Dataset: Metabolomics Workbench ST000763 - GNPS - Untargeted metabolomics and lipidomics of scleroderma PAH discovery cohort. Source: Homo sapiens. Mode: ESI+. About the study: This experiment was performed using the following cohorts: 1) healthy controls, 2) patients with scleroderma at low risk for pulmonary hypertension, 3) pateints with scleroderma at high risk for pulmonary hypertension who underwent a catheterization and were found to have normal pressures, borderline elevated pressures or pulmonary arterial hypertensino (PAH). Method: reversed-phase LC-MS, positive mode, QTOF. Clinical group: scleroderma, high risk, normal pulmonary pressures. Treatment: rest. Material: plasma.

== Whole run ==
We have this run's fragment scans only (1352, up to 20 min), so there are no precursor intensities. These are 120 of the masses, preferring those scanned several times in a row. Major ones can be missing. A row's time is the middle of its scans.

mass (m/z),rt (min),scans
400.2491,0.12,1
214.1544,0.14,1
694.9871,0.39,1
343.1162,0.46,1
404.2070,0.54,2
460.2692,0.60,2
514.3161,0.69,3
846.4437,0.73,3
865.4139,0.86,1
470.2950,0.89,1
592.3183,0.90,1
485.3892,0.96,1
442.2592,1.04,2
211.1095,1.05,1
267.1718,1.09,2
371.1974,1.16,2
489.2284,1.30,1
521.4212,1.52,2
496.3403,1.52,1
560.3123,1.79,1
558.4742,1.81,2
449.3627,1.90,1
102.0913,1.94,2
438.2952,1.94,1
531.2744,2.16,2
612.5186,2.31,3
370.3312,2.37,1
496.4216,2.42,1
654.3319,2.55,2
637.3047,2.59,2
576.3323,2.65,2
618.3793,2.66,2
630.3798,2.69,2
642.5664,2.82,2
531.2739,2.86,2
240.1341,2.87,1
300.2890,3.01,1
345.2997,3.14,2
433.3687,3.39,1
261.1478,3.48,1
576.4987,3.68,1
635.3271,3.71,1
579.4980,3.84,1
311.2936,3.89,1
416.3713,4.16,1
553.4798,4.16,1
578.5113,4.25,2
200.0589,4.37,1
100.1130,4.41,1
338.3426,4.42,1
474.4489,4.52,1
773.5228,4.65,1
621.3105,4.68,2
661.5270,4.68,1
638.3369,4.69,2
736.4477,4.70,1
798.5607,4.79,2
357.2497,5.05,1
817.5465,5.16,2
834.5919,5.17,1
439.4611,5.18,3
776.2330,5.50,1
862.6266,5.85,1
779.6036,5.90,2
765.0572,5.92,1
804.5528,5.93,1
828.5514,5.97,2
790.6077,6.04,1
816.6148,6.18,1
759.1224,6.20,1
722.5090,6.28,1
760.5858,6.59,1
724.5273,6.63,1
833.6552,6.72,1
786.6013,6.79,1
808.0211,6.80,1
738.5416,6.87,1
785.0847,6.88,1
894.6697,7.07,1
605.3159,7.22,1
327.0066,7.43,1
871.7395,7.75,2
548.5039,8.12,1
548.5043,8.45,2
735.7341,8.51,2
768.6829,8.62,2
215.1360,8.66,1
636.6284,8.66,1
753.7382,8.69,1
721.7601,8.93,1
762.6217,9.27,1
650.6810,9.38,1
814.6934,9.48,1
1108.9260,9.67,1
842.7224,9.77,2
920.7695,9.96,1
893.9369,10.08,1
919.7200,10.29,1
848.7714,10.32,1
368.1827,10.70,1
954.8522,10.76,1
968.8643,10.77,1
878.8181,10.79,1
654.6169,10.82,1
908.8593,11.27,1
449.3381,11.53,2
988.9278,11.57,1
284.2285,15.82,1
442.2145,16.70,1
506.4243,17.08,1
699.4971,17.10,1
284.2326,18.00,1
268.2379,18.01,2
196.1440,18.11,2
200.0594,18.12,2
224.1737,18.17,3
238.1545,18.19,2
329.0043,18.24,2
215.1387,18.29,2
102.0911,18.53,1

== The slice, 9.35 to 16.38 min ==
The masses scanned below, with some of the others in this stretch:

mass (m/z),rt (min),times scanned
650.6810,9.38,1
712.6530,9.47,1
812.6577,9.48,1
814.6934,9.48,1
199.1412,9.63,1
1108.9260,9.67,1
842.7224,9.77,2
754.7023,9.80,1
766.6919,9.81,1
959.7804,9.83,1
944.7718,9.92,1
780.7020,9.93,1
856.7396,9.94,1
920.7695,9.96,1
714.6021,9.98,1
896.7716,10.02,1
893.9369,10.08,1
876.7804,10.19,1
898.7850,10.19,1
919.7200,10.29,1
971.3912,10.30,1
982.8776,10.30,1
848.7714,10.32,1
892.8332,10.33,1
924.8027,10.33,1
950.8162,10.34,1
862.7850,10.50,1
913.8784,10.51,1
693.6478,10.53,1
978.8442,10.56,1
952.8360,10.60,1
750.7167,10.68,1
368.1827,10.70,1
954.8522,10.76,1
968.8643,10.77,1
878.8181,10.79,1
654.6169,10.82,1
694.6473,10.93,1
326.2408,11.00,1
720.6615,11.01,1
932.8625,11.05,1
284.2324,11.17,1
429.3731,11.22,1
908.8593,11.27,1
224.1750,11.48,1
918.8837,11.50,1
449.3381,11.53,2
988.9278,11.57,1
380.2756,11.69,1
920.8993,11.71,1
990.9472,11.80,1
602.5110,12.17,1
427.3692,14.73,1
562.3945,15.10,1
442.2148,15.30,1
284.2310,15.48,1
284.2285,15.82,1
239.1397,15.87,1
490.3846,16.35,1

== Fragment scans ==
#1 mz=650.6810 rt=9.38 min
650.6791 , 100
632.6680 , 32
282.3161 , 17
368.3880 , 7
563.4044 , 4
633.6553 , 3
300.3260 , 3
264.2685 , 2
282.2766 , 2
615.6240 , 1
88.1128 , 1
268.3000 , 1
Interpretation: Likely formula C43H87NO2 ([M+H]+, ion C43H88NO2+). Class: Sphingolipids.
Peaks:
- 650.6791 precursor
- 633.6553 C43H85O2+
- 632.6680 C43H86NO+
- 368.3880 C24H50NO+
- 300.3260 C19H42NO+
- 282.3161 C19H40N+
- 264.2685 C18H34N+
Structure candidates for C43H87NO2 [M+H]+, most likely first:
- CCCCCCCCCCCCCCCCCCCCCCCC(=O)NC(CC)C(O)CCCCCCCCCCCCCCC (in silico) (0.08)
- CCCCCCCCCCCCCCCCCCCCCCCC(=O)NC(C)C(O)CCCCCCCCCCCCCCCC (in silico) (0.07)
- not listed (0.85)

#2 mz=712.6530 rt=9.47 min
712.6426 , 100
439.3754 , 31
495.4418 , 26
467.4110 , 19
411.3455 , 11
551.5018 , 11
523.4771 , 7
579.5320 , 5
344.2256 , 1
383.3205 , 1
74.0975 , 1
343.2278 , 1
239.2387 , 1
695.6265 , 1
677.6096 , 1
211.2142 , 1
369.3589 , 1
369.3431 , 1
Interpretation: Formula candidates: C42H86N3O5+, score 0.29. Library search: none.

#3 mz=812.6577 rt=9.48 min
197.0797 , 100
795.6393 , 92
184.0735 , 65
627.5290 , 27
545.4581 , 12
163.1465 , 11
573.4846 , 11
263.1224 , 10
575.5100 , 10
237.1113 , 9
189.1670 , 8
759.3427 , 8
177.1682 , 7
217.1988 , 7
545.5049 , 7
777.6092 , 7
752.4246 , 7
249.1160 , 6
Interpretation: Precursor ion composition C47H91NO7P+; no structure assigned.
Peaks:
- 545.5049 C33H70O3P+
- 545.4581 C35H61O4+
- 237.1113 C13H17O4+
- 184.0735 C5H15NO4P+

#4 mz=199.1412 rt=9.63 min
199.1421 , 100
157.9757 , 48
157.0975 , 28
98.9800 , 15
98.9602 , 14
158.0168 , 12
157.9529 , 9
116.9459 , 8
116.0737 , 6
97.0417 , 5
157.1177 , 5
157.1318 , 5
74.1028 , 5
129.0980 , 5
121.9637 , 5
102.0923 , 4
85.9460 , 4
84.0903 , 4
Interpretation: Precursor loses C2H2O to 157.1318. Small ions: 102.0923 C5H12NO+. No confident formula. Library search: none.

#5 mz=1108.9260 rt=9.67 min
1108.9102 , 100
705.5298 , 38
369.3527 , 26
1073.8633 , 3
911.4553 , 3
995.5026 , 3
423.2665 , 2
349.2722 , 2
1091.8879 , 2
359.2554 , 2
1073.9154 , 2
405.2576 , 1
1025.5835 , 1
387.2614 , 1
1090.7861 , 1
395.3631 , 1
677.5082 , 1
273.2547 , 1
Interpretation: Best ion formula, uncertain: C73H122NO6+.
Peaks:
- 705.5298 C45H71NO5+•
- 423.2665 C31H35O+
- 369.3527 C27H45+
- 349.2722 C22H37O3+

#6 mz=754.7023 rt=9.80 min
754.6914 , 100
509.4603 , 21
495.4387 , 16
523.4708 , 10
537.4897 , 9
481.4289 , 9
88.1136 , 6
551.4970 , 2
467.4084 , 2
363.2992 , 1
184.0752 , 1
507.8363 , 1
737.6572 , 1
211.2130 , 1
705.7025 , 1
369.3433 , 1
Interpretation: Formula candidates: C45H92N3O5+, score 0.08. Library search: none.

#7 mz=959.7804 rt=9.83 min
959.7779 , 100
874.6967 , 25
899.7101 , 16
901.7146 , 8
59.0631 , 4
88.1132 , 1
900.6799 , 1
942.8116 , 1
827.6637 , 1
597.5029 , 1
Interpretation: The ion is C61H103N2O6+. Another ion of the same compound would help confirm this.
Peaks:
- 959.7779 precursor
- 901.7146 C58H95NO6+•
- 899.7101 C59H95O6+
- 874.6967 C56H92NO6+
- 88.1132 C5H14N+

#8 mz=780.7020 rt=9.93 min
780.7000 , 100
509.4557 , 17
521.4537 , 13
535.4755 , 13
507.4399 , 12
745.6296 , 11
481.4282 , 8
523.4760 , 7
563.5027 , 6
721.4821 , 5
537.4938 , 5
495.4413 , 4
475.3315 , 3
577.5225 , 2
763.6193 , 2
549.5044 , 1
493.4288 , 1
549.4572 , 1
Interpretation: C48H90O6, [M+NH4]+: TG 45:1 or an isomer (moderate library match). Sum composition; the individual chains are not resolved.
Peaks:
- 780.7000 precursor
- 577.5225 C37H69O4+
- 563.5027 C36H67O4+
- 535.4755 C34H63O4+
- 523.4760 C33H63O4+
- 509.4557 C32H61O4+
- 507.4399 C32H59O4+
- 495.4413 C31H59O4+
- 493.4288 C31H57O4+
- 481.4282 C30H57O4+

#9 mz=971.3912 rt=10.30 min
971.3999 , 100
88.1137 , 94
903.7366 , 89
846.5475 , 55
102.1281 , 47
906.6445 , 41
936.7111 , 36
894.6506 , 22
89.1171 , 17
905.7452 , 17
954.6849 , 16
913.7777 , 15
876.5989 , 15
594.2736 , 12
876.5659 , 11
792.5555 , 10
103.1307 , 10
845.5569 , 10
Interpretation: Small ions: 102.1281 C6H16N+. No confident formula. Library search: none.

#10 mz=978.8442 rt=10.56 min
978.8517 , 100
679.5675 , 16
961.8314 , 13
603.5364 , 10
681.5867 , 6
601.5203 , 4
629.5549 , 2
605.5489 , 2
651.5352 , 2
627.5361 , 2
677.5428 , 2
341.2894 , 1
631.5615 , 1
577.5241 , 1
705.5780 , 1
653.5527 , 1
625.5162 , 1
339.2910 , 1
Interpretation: Lipid: TG 60:7 (C63H108O6, [M+NH4]+).
Peaks:
- 978.8517 precursor
- 705.5780 C47H77O4+
- 681.5867 C45H77O4+
- 679.5675 C45H75O4+
- 677.5428 C44H71NO4+•
- 653.5527 C43H73O4+
- 651.5352 C43H71O4+
- 627.5361 C41H71O4+
- 625.5162 C41H69O4+
- 605.5489 C39H73O4+
- 603.5364 C39H71O4+
- 601.5203 C39H69O4+
- 339.2910 C21H39O3+

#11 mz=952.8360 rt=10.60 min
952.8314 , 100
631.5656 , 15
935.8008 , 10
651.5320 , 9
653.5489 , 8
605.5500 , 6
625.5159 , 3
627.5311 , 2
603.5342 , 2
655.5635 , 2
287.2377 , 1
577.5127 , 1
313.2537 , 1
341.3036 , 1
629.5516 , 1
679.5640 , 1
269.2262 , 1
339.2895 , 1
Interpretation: The ion is C61H110NO6+.
Peaks:
- 952.8314 precursor
- 679.5640 C45H75O4+
- 655.5635 C43H75O4+
- 653.5489 C43H73O4+
- 651.5320 C43H71O4+
- 631.5656 C41H75O4+
- 629.5516 C41H73O4+
- 625.5159 C41H69O4+
- 605.5500 C39H73O4+
- 603.5342 C39H71O4+
- 341.3036 C21H41O3+
- 339.2895 C21H39O3+
- 313.2537 C22H33O+
- 287.2377 C20H31O+
- 269.2262 C20H29+

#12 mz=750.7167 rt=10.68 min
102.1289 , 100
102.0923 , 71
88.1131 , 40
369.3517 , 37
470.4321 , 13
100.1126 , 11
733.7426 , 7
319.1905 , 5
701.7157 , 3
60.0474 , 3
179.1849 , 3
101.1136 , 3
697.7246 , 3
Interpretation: The ion is C51H92NO2+.
Peaks:
- 369.3517 C27H45+

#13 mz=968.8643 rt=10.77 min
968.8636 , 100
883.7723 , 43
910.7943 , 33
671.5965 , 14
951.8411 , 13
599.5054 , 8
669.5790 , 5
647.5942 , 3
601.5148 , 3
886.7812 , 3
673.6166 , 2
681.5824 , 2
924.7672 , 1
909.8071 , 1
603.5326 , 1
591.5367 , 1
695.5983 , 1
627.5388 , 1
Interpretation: Level 3: TG 59:5 | C62H110O6 | [M+NH4]+. Only the total of carbons and double bonds is known.
Peaks:
- 968.8636 precursor
- 951.8411 C62H111O6+
- 910.7943 C59H106O6+•
- 883.7723 C57H103O6+
- 673.6166 C44H81O4+
- 671.5965 C44H79O4+
- 669.5790 C44H77O4+
- 647.5942 C42H79O4+
- 599.5054 C39H67O4+

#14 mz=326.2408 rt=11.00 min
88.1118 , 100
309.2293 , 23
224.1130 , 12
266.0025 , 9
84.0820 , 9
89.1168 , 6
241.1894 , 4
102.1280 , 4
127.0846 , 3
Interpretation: Small ions: 88.1118 C5H14N+, 84.0820 C5H10N+. No confident formula. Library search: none.

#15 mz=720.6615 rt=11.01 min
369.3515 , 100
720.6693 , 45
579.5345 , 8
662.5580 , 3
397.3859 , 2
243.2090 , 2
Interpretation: Lipid: CE 22:3 (C49H82O2, [M+NH4]+).
Peaks:
- 720.6693 precursor
- 369.3515 C27H45+

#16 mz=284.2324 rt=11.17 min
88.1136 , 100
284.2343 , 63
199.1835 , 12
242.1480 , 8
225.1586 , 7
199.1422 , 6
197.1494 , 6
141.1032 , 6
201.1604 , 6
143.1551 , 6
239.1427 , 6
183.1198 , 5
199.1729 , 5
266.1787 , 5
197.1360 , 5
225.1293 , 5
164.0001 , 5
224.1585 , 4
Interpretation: Small ions: 143.1551 C8H19N2+, 141.1032 C7H13N2O+. No confident formula. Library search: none.

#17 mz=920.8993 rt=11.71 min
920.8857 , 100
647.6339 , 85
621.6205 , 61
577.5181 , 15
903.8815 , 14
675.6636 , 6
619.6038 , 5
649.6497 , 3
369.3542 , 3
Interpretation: Best ion formula, uncertain: C59H118NO5+.
Peaks:
- 675.6636 C45H87O3+
- 647.6339 C43H83O3+
- 621.6205 C41H81O3+
- 619.6038 C41H79O3+

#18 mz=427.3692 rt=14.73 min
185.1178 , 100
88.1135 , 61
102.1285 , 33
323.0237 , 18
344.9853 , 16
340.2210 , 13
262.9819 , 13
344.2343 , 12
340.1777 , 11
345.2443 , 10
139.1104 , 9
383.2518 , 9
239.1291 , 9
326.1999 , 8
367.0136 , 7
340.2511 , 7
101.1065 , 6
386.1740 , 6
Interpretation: Small ions: 102.1285 C6H16N+, 101.1065 C5H13N2+. No confident formula. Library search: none.

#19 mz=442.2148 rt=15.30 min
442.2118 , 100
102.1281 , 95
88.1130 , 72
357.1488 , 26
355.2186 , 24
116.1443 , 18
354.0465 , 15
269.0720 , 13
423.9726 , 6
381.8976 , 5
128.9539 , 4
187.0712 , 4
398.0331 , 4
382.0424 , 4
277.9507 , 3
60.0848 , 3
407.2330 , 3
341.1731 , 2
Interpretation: Small ions: 116.1443 C7H18N+, 102.1281 C6H16N+, 88.1130 C5H14N+. No confident formula. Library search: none.

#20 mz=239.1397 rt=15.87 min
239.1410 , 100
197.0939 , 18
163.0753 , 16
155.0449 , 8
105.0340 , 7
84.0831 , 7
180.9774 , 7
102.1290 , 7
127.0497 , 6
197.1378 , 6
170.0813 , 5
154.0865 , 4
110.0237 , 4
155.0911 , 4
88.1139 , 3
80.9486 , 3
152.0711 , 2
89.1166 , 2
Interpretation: Precursor loses C3H6 to 197.0939. Small ions: 155.0449 C6H7N2O3+, 127.0497 C5H7N2O2+, 110.0237 C5H4NO2+, 102.1290 C6H16N+. No confident formula. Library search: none.

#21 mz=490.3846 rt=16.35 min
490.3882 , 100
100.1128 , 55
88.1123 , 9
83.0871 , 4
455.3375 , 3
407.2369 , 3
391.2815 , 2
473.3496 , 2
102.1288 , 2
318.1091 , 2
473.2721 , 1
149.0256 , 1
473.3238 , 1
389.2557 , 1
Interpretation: Small ions: 100.1128 C6H14N+, 88.1123 C5H14N+. No confident formula. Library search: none.

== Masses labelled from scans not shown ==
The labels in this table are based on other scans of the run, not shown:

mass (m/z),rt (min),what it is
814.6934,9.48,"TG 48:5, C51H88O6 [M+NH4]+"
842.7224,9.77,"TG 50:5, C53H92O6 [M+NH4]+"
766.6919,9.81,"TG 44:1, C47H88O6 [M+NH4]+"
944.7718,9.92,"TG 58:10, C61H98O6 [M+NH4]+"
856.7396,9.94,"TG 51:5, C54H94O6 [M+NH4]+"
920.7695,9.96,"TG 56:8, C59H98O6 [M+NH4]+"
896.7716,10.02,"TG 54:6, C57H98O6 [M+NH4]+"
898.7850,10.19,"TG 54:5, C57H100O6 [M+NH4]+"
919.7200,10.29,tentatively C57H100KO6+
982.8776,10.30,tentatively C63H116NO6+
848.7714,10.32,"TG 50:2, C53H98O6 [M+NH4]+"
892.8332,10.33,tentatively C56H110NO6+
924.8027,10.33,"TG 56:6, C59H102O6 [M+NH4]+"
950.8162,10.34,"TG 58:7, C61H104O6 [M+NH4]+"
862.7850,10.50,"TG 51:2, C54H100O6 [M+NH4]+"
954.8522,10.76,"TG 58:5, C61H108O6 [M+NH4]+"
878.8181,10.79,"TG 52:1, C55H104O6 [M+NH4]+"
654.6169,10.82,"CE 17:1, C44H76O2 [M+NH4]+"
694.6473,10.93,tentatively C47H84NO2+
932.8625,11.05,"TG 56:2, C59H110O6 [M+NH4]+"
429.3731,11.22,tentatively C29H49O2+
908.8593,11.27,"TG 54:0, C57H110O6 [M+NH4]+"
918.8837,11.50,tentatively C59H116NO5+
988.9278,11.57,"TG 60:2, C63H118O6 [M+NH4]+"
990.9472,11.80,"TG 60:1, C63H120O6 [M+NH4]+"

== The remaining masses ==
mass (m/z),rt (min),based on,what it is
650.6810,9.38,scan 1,probably C43H87NO2 [M+H]+
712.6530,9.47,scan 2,unassigned
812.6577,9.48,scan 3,C47H91NO7P+
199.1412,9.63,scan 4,unassigned
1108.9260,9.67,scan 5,tentatively C73H122NO6+
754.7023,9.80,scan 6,unassigned
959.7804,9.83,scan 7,probably C61H103N2O6+
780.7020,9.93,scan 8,"tentatively TG 45:1 or an isomer, C48H90O6 [M+NH4]+"
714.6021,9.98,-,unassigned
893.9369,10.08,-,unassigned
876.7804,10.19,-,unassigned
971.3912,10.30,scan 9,unassigned
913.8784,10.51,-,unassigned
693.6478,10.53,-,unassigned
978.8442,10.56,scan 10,"TG 60:7, C63H108O6 [M+NH4]+"
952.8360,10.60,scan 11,C61H110NO6+
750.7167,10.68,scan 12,C51H92NO2+
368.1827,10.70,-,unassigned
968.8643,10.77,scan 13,"TG 59:5, C62H110O6 [M+NH4]+"
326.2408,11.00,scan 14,unassigned
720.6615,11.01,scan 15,"CE 22:3, C49H82O2 [M+NH4]+"
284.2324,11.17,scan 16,unassigned
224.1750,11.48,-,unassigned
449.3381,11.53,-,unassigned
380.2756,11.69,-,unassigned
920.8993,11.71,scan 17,tentatively C59H118NO5+
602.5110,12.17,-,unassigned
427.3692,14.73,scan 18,unassigned
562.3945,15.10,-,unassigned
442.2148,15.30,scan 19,unassigned
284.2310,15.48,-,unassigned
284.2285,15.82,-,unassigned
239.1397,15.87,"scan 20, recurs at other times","unassigned (perhaps background, or a peak's tail)"
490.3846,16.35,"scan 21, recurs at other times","unassigned (perhaps background, or a peak's tail)"